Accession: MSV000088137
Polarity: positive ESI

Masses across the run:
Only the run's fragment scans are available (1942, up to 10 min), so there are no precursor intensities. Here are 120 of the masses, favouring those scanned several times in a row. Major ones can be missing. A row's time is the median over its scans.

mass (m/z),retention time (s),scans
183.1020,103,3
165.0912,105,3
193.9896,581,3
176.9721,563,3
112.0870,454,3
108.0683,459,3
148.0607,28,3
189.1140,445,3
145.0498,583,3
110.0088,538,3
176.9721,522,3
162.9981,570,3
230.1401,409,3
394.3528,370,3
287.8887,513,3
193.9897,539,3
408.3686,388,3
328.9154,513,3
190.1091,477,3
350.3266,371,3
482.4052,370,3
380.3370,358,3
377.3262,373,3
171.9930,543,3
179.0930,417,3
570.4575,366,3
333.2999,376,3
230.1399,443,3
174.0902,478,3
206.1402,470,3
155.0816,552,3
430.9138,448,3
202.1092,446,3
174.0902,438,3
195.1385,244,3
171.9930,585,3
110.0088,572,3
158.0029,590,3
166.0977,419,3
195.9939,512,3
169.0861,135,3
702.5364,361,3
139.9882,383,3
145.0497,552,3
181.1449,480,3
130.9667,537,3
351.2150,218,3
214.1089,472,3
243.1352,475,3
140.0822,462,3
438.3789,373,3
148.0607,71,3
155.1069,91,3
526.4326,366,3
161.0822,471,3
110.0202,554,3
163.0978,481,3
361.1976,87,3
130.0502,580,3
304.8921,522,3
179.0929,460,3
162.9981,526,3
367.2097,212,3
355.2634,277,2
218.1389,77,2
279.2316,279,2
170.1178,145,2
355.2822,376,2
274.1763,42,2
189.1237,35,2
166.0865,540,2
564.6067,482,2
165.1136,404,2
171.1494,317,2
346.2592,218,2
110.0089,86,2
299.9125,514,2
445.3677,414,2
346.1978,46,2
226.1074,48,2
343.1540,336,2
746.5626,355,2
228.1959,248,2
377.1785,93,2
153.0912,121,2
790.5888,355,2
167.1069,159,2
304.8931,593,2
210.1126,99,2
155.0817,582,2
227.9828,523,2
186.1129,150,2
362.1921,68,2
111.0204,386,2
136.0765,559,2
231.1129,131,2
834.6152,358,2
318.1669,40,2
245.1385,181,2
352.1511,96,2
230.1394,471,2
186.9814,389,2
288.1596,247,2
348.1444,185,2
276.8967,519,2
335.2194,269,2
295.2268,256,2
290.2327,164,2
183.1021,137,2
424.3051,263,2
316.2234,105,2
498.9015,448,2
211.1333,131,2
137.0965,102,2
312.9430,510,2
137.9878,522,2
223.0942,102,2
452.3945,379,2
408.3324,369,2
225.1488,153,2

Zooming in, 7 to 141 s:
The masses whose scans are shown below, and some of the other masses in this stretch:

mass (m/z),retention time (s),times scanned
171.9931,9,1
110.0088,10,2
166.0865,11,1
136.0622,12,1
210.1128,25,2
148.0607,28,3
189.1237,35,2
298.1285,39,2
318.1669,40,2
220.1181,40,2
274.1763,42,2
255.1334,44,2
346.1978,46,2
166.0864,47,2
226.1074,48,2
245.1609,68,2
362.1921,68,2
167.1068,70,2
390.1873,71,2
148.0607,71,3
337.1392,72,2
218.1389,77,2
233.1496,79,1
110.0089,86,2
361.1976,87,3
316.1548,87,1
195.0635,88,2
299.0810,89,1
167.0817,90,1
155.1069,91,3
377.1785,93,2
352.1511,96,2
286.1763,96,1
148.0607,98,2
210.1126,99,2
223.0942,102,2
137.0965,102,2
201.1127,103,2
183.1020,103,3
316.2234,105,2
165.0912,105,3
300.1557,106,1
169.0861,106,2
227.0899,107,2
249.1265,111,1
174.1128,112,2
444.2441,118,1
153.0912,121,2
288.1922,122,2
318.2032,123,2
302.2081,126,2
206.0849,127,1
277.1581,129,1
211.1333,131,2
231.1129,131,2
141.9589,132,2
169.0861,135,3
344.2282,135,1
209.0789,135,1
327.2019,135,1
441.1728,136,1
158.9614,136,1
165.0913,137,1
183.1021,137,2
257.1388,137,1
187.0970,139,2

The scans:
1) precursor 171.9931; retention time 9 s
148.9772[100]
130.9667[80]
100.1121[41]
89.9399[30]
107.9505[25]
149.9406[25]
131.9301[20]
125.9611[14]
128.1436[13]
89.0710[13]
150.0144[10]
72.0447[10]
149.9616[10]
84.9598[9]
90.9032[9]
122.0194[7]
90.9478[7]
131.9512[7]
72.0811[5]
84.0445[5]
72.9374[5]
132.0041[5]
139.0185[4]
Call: Reads as inorganic or metal-containing ion. (p = 0.80)

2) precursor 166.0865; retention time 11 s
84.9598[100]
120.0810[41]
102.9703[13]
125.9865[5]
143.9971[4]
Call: The ion is C9H12NO2+. Much of the strong signal is not assigned to this ion.

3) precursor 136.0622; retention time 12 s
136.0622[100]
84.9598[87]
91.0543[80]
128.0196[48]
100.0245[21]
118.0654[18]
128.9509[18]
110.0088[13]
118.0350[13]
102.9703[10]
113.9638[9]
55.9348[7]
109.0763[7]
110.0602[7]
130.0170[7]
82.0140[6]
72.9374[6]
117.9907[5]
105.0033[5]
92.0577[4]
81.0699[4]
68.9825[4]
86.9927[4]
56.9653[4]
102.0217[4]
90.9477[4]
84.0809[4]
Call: Best ion formula, uncertain: C5H6N5+. This scan alone may not settle the call. Much of the strong signal is not assigned to this ion.

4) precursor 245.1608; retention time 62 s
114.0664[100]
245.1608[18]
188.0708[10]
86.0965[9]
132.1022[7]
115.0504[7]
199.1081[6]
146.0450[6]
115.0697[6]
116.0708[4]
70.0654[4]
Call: C10H21N4O3+; most likely C10H20N4O3 as [M+H]+. No structure assigned. (p = 0.96). Likely class: Carboxylic acids and derivatives.
Possible structures for C10H20N4O3 [M+H]+ (probability):
- CCC(C)C(NC(=O)CN(C)C(=N)N)C(=O)O: 6%
- CC(C)CC(NC(=O)CN(C)C(=N)N)C(=O)O: 6%
- not listed: 88%
Peaks:
- m/z 70.0654 C4H8N+
- m/z 86.0965 C5H12N+
- m/z 114.0664 C4H8N3O+
- m/z 115.0504 C4H7N2O2+
- m/z 116.0708 C5H10NO2+
- m/z 132.1022 C6H14NO2+
- m/z 199.1081 C9H15N2O3+
- m/z 245.1608 C10H21N4O3+ precursor

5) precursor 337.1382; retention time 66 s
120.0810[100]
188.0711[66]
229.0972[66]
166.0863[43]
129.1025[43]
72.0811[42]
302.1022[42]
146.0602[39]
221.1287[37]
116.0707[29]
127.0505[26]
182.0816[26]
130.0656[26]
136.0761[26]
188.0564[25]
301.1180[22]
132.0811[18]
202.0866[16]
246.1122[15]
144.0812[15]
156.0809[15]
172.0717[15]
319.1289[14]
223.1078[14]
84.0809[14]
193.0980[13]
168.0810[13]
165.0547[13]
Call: C16H21N2O6+; most likely C16H20N2O6 as [M+H]+. No structure assigned. (p = 0.90).
Peaks:
- m/z 72.0811 C4H10N+
- m/z 84.0809 C5H10N+
- m/z 116.0707 C5H10NO2+
- m/z 120.0810 C8H10N+
- m/z 127.0505 C5H7N2O2+
- m/z 129.1025 C6H13N2O+
- m/z 130.0656 C9H8N+
- m/z 132.0811 C9H10N+
- m/z 136.0761 C8H10NO+
- m/z 144.0812 C10H10N+
- m/z 146.0602 C9H8NO+
- m/z 156.0809 C11H10N+
- m/z 165.0547 C9H9O3+
- m/z 166.0863 C9H12NO2+
- m/z 168.0810 C12H10N+
- m/z 182.0816 C9H12NO3+
- m/z 188.0564 C7H10NO5+
- m/z 188.0711 C11H10NO2+
- m/z 193.0980 C10H13N2O2+
- m/z 202.0866 C12H12NO2+
- m/z 221.1287 C12H17N2O2+
- m/z 223.1078 C11H15N2O3+
- m/z 229.0972 C13H13N2O2+
- m/z 246.1122 C14H16NO3+
- m/z 301.1180 C16H17N2O4+
- m/z 302.1022 C16H16NO5+
- m/z 319.1289 C16H19N2O5+

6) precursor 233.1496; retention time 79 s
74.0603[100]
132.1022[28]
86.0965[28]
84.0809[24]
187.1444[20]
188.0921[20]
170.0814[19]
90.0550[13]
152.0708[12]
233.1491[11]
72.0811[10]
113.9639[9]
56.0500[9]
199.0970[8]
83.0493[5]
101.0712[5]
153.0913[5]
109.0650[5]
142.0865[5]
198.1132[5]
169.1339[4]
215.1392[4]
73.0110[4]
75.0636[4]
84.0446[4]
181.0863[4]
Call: C10H21N2O4+; most likely C10H20N2O4 as [M+H]+. No structure assigned. (p = 0.99). Likely class: Carboxylic acids and derivatives.
Possible structures for C10H20N2O4 [M+H]+ (probability):
- Thr-Ile, CCC(C)C(NC(=O)C(N)C(C)O)C(=O)O: 6%
- Threonylleucine, CC(C)CC(NC(=O)C(N)C(C)O)C(=O)O: 5%
- not listed: 89%
Peaks:
- m/z 56.0500 C3H6N+
- m/z 72.0811 C4H10N+
- m/z 74.0603 C3H8NO+
- m/z 83.0493 C5H7O+
- m/z 84.0446 C4H6NO+
- m/z 84.0809 C5H10N+
- m/z 86.0965 C5H12N+
- m/z 90.0550 C3H8NO2+
- m/z 101.0712 C4H9N2O+
- m/z 109.0650 C7H9O+
- m/z 132.1022 C6H14NO2+
- m/z 142.0865 C7H12NO2+
- m/z 152.0708 C8H10NO2+
- m/z 153.0913 C9H13O2+
- m/z 169.1339 C9H17N2O+
- m/z 170.0814 C8H12NO3+
- m/z 187.1444 C9H19N2O2+
- m/z 188.0921 C8H14NO4+
- m/z 198.1132 C10H16NO3+
- m/z 215.1392 C10H19N2O3+
- m/z 233.1491 C10H21N2O4+ precursor

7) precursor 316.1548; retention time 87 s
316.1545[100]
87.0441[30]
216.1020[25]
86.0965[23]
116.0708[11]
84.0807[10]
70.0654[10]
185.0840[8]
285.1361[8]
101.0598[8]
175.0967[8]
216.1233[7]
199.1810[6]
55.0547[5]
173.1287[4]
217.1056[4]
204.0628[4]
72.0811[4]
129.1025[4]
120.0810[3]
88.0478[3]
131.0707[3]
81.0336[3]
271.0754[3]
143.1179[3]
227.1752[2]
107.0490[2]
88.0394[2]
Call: The ion is C18H22NO4+. (p = 0.99).
Peaks:
- m/z 55.0547 C4H7+
- m/z 70.0654 C4H8N+
- m/z 72.0811 C4H10N+
- m/z 81.0336 C5H5O+
- m/z 84.0807 C5H10N+
- m/z 86.0965 C5H12N+
- m/z 87.0441 C4H7O2+
- m/z 88.0394 C3H6NO2+
- m/z 101.0598 C5H9O2+
- m/z 107.0490 C7H7O+
- m/z 116.0708 C5H10NO2+
- m/z 120.0810 C8H10N+
- m/z 131.0707 C6H11O3+
- m/z 175.0967 C8H15O4+
- m/z 185.0840 C12H11NO+•
- m/z 216.1020 C13H14NO2+
- m/z 216.1233 C10H18NO4+
- m/z 285.1361 C17H19NO3+•
- m/z 316.1545 C18H22NO4+ precursor

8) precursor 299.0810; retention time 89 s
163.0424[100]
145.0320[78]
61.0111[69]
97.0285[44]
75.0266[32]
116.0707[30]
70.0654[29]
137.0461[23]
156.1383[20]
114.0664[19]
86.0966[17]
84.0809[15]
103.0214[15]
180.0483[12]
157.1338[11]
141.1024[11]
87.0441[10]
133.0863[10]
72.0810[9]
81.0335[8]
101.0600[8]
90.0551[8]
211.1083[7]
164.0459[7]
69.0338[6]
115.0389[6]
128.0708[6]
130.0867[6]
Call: Tentative: 5'-Methylthioinosine (C11H14N4O4S, [M+H]+), n1(C2OC(CSC)C(O)C2O)cnc2c(=O)nc[nH]c21, or a close isomer. Compound class: Nucleosides, nucleotides, and analogues > 5-deoxyribonucleosides.
Peaks:
- m/z 61.0111 C2H5S+
- m/z 69.0338 C4H5O+
- m/z 75.0266 C3H7S+
- m/z 87.0441 C4H7O2+
- m/z 97.0285 C5H5O2+
- m/z 103.0214 C4H7OS+
- m/z 115.0389 C5H7O3+
- m/z 137.0461 C5H5N4O+
- m/z 145.0320 C6H9O2S+
- m/z 163.0424 C6H11O3S+

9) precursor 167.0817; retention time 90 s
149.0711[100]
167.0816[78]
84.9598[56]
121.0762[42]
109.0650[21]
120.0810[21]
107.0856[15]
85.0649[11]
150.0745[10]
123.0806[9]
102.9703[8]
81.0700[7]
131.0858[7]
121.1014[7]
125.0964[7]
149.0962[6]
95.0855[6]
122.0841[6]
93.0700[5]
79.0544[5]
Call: The ion is C8H11N2O2+. (p = 0.98).
Peaks:
- m/z 79.0544 C6H7+
- m/z 81.0700 C6H9+
- m/z 85.0649 C5H9O+
- m/z 93.0700 C7H9+
- m/z 95.0855 C7H11+
- m/z 109.0650 C7H9O+
- m/z 121.0762 C7H9N2+
- m/z 149.0711 C8H9N2O+
- m/z 167.0816 C8H11N2O2+ precursor

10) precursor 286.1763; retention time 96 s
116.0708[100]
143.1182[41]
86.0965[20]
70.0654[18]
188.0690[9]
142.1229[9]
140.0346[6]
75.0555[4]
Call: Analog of Valylproline (CC(C)C(N)C(=O)N1CCCC1C(=O)O); mass difference +71.0371, +C3H5NO. Likely C13H23N3O4, observed as [M+H]+. The scaffold is a hypothesis.
Peaks:
- m/z 70.0654 C4H8N+
- m/z 86.0965 C5H12N+
- m/z 116.0708 C5H10NO2+
- m/z 143.1182 C7H15N2O+

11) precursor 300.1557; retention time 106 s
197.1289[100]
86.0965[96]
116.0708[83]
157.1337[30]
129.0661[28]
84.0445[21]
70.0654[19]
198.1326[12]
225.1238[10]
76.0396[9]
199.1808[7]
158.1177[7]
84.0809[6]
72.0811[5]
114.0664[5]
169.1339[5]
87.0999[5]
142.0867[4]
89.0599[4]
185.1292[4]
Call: C13H22N3O5+; most likely C13H21N3O5 as [M+H]+. No structure assigned. (p = 0.77).
Peaks:
- m/z 70.0654 C4H8N+
- m/z 72.0811 C4H10N+
- m/z 76.0396 C2H6NO2+
- m/z 84.0445 C4H6NO+
- m/z 84.0809 C5H10N+
- m/z 86.0965 C5H12N+
- m/z 89.0599 C4H9O2+
- m/z 114.0664 C4H8N3O+
- m/z 116.0708 C5H10NO2+
- m/z 129.0661 C5H9N2O2+
- m/z 142.0867 C7H12NO2+
- m/z 157.1337 C8H17N2O+
- m/z 158.1177 C8H16NO2+
- m/z 169.1339 C9H17N2O+
- m/z 185.1292 C9H17N2O2+
- m/z 197.1289 C10H17N2O2+
- m/z 225.1238 C11H17N2O3+

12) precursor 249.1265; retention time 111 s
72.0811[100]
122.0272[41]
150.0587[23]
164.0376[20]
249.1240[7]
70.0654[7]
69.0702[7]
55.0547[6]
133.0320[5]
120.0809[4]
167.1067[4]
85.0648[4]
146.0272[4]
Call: C10H21N2O3S+; most likely C10H20N2O3S as [M+H]+. No structure assigned. (p = 0.96). Likely class: Carboxylic acids and derivatives.
Possible structures for C10H20N2O3S [M+H]+ (probability):
- CSCCC(NC(=O)C(N)C(C)C)C(=O)O: 28%
- not listed: 72%
Peaks:
- m/z 55.0547 C4H7+
- m/z 69.0702 C5H9+
- m/z 70.0654 C4H8N+
- m/z 72.0811 C4H10N+
- m/z 85.0648 C5H9O+
- m/z 120.0809 C8H10N+
- m/z 122.0272 C3H8NO2S+
- m/z 133.0320 C5H9O2S+
- m/z 146.0272 C5H8NO2S+
- m/z 150.0587 C5H12NO2S+
- m/z 164.0376 C5H10NO3S+
- m/z 167.1067 C10H15O2+

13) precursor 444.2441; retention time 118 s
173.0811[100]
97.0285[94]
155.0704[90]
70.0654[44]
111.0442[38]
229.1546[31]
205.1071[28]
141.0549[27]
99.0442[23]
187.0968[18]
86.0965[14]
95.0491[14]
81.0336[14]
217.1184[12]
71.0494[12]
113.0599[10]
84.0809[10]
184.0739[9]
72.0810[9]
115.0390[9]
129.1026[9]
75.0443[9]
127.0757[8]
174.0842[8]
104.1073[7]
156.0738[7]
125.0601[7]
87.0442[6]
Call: The ion is C18H38NO11+. (p = 0.95). Likely class: Organooxygen compounds.
Peaks:
- m/z 71.0494 C4H7O+
- m/z 75.0443 C3H7O2+
- m/z 81.0336 C5H5O+
- m/z 87.0442 C4H7O2+
- m/z 95.0491 C6H7O+
- m/z 97.0285 C5H5O2+
- m/z 99.0442 C5H7O2+
- m/z 111.0442 C6H7O2+
- m/z 113.0599 C6H9O2+
- m/z 115.0390 C5H7O3+
- m/z 125.0601 C7H9O2+
- m/z 127.0757 C7H11O2+
- m/z 141.0549 C7H9O3+
- m/z 155.0704 C8H11O3+
- m/z 173.0811 C8H13O4+
- m/z 187.0968 C9H15O4+
- m/z 205.1071 C9H17O5+

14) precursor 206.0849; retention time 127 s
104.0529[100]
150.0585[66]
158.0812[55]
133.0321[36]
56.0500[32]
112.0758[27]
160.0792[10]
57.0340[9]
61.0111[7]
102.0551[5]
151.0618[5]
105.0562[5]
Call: [M+H]+ of C8H15NO3S; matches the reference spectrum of CCC(=O)NC(CCSC)C(=O)O.
Peaks:
- m/z 56.0500 C3H6N+
- m/z 57.0340 C3H5O+
- m/z 61.0111 C2H5S+
- m/z 102.0551 C4H8NO2+
- m/z 104.0529 C4H10NS+
- m/z 112.0758 C6H10NO+
- m/z 133.0321 C5H9O2S+
- m/z 150.0585 C5H12NO2S+
- m/z 158.0812 C7H12NO3+
- m/z 160.0792 C7H14NOS+

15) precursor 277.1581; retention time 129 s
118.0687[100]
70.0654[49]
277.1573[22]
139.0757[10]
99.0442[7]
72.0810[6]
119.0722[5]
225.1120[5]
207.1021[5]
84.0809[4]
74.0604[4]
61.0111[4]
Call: C12H25N2O3S+; most likely C12H24N2O3S as [M+H]+. No structure assigned. (p = 0.94). Likely class: Carboxylic acids and derivatives.
Peaks:
- m/z 61.0111 C2H5S+
- m/z 70.0654 C4H8N+
- m/z 72.0810 C4H10N+
- m/z 74.0604 C3H8NO+
- m/z 84.0809 C5H10N+
- m/z 99.0442 C5H7O2+
- m/z 118.0687 C5H12NS+
- m/z 139.0757 C8H11O2+
- m/z 277.1573 C12H25N2O3S+ precursor

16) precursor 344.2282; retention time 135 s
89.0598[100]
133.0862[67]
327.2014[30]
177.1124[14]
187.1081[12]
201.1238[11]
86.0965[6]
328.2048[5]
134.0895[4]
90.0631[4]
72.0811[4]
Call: C14H30O8, seen as [M+NH4]+; assigned to heptaethylene glycol, OCCOCCOCCOCCOCCOCCOCCO. (p = 0.95). Likely class: Organooxygen compounds.
Possible structures for C14H30O8 [M+NH4]+ (probability):
- heptaethylene glycol, OCCOCCOCCOCCOCCOCCOCCO: 95%
- not listed: 5%
Peaks:
- m/z 89.0598 C4H9O2+
- m/z 133.0862 C6H13O3+
- m/z 177.1124 C8H17O4+
- m/z 327.2014 C14H31O8+

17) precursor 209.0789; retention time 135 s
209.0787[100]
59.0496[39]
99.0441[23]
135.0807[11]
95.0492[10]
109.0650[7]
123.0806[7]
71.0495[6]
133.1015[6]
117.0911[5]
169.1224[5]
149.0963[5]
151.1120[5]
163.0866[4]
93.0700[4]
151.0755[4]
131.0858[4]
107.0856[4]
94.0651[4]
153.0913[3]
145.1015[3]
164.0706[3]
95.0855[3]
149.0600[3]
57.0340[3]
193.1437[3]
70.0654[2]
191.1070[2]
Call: Fragments with one fitting formula: 123.0806 C8H11O+, 117.0911 C6H13O2+, 109.0650 C7H9O+, 107.0856 C8H11+, 99.0441 C5H7O2+, 95.0855 C7H11+, 95.0492 C6H7O+, 93.0700 C7H9+, 71.0495 C4H7O+, 70.0654 C4H8N+, 59.0496 C3H7O+, 57.0340 C3H5O+.

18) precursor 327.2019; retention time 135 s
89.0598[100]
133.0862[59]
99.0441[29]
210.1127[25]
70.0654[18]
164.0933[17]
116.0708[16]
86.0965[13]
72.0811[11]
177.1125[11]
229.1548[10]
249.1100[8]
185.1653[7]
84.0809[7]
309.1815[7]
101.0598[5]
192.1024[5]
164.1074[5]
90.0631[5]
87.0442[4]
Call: Appears at about the same time as scan 16, and the two masses fit one molecule, C14H30O8, as [M+NH4]+ there and [M+H]+ here. Without that clue: Fragments with one fitting formula: 164.0933 C7H10N5+, 133.0862 C6H13O3+, 116.0708 C5H10NO2+, 101.0598 C5H9O2+, 99.0441 C5H7O2+, 89.0598 C4H9O2+, 86.0965 C5H12N+, 84.0809 C5H10N+, 72.0811 C4H10N+, 70.0654 C4H8N+.

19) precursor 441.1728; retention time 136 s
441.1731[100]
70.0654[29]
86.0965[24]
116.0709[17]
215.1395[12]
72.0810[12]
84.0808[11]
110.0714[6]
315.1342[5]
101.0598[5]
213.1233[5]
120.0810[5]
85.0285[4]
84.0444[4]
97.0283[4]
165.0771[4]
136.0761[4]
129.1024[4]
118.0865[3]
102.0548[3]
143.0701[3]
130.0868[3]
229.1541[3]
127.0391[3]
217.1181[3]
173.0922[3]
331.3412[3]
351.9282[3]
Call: Fragments with one fitting formula: 173.0922 C7H13N2O3+, 136.0761 C8H10NO+, 130.0868 C6H12NO2+, 129.1024 C6H13N2O+, 127.0391 C6H7O3+, 120.0810 C8H10N+, 118.0865 C5H12NO2+, 116.0709 C5H10NO2+, 110.0714 C5H8N3+, 102.0548 C4H8NO2+, 101.0598 C5H9O2+, 97.0283 C5H5O2+, 86.0965 C5H12N+, 85.0285 C4H5O2+, 84.0808 C5H10N+, 84.0444 C4H6NO+, 72.0810 C4H10N+, 70.0654 C4H8N+. Ranked ion formulas (unconfirmed): C17H25N6O8+, score 0.34.

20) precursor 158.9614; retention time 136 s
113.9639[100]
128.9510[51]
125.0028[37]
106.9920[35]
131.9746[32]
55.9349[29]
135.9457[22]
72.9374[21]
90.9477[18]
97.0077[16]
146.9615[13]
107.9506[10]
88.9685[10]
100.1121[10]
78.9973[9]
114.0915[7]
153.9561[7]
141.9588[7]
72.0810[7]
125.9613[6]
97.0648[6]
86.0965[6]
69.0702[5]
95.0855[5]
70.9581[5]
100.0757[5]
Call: Reads as salt cluster ion. (p = 0.80)

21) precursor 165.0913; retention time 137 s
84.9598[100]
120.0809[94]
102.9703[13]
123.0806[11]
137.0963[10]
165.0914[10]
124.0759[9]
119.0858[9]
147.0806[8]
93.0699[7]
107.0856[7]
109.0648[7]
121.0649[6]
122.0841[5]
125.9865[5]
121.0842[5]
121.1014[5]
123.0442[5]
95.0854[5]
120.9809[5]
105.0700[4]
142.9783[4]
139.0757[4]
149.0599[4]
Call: Losses from the precursor: CO to 137.0963, C2H2O to 123.0806. Fragments with one fitting formula: 137.0963 C9H13O+, 124.0759 C7H10NO+, 123.0806 C8H11O+, 121.0649 C8H9O+, 120.0809 C8H10N+, 119.0858 C9H11+, 109.0648 C7H9O+, 107.0856 C8H11+, 93.0699 C7H9+.

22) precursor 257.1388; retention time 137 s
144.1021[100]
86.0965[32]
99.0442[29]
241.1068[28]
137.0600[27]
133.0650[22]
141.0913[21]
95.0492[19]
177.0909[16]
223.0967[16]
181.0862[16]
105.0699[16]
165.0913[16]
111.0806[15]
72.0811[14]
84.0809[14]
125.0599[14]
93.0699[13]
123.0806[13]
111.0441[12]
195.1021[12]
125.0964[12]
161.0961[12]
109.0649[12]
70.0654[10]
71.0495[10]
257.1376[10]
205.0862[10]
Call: Losses from the precursor: C5H8O4 to 125.0964, C6H10O4 to 111.0806. Fragments with one fitting formula: 141.0913 C8H13O2+, 125.0964 C8H13O+, 125.0599 C7H9O2+, 123.0806 C8H11O+, 111.0806 C7H11O+, 111.0441 C6H7O2+, 109.0649 C7H9O+, 105.0699 C8H9+, 99.0442 C5H7O2+, 95.0492 C6H7O+, 93.0699 C7H9+, 86.0965 C5H12N+, 84.0809 C5H10N+, 72.0811 C4H10N+, 71.0495 C4H7O+, 70.0654 C4H8N+.

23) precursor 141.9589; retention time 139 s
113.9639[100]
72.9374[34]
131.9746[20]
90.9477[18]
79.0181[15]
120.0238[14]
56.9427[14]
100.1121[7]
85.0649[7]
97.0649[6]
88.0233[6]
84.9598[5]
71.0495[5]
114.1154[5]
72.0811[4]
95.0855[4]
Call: Reads as inorganic or metal-containing ion. (p = 0.80)

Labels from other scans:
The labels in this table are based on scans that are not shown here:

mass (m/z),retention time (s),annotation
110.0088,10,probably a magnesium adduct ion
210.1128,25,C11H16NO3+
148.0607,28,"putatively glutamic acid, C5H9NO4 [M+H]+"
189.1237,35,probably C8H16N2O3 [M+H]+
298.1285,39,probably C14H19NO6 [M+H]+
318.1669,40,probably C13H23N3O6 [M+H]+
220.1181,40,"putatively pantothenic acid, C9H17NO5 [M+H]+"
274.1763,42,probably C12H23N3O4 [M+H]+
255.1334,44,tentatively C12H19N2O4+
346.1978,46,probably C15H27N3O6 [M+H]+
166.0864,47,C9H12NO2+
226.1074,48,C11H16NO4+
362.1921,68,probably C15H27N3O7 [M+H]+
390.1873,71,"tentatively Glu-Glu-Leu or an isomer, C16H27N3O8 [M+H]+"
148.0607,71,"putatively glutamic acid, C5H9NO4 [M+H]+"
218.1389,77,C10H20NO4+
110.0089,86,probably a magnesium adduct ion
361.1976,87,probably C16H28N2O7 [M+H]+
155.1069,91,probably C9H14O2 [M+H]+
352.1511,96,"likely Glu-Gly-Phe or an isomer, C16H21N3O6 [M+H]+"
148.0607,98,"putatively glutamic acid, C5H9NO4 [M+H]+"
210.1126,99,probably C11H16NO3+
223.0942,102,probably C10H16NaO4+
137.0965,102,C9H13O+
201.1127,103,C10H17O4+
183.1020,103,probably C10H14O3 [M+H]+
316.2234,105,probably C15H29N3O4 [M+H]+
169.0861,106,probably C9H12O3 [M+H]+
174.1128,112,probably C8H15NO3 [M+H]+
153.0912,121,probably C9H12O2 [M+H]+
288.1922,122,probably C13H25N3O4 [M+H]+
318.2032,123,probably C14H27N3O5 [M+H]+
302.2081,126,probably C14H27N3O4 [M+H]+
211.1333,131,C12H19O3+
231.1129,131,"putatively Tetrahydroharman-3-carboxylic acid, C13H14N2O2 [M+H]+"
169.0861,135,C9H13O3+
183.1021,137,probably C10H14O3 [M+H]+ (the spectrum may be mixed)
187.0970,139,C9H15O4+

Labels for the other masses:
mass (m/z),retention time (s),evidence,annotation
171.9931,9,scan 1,probably an inorganic or metal-containing ion
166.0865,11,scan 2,probably C9H12NO2+ (the spectrum may be mixed)
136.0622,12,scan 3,tentatively C5H6N5+ (the spectrum may be mixed)
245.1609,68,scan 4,probably C10H20N4O3 [M+H]+
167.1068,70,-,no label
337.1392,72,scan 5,probably C16H20N2O6 [M+H]+
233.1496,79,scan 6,probably C10H20N2O4 [M+H]+
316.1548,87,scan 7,C18H22NO4+
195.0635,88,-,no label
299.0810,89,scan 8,"tentatively 5'-Methylthioinosine or an isomer, C11H14N4O4S [M+H]+"
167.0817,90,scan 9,C8H11N2O2+
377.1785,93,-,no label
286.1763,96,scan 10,probably C13H23N3O4 [M+H]+
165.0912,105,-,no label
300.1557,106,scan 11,probably C13H21N3O5 [M+H]+
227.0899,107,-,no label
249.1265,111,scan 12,probably C10H20N2O3S [M+H]+
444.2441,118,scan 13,C18H38NO11+
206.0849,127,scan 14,"putatively CCC(=O)NC(CCSC)C(=O)O, C8H15NO3S [M+H]+"
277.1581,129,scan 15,probably C12H24N2O3S [M+H]+
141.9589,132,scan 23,probably an inorganic or metal-containing ion
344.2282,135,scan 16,"heptaethylene glycol, C14H30O8 [M+NH4]+, usually a lab contaminant"
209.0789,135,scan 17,no label
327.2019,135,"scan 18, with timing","probably [M+H]+ of the molecule that gives 344.2282 (heptaethylene glycol), usually a lab contaminant"
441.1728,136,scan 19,no label
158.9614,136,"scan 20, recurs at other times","probably a salt cluster ion (perhaps background, or a peak's tail)"
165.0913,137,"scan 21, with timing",probably [M+H-H2O]+ of the molecule that gives 183.1021 (C10H14O3)
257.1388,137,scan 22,no label

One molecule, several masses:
- At 135 s, 2 masses probably come from one molecule, heptaethylene glycol (C14H30O8), usually a lab contaminant: 344.2282 [M+NH4]+ and 327.2019 [M+H]+.
- At 137 s, 2 masses probably come from one molecule, C10H14O3: 183.1021 [M+H]+ and 165.0913 [M+H-H2O]+.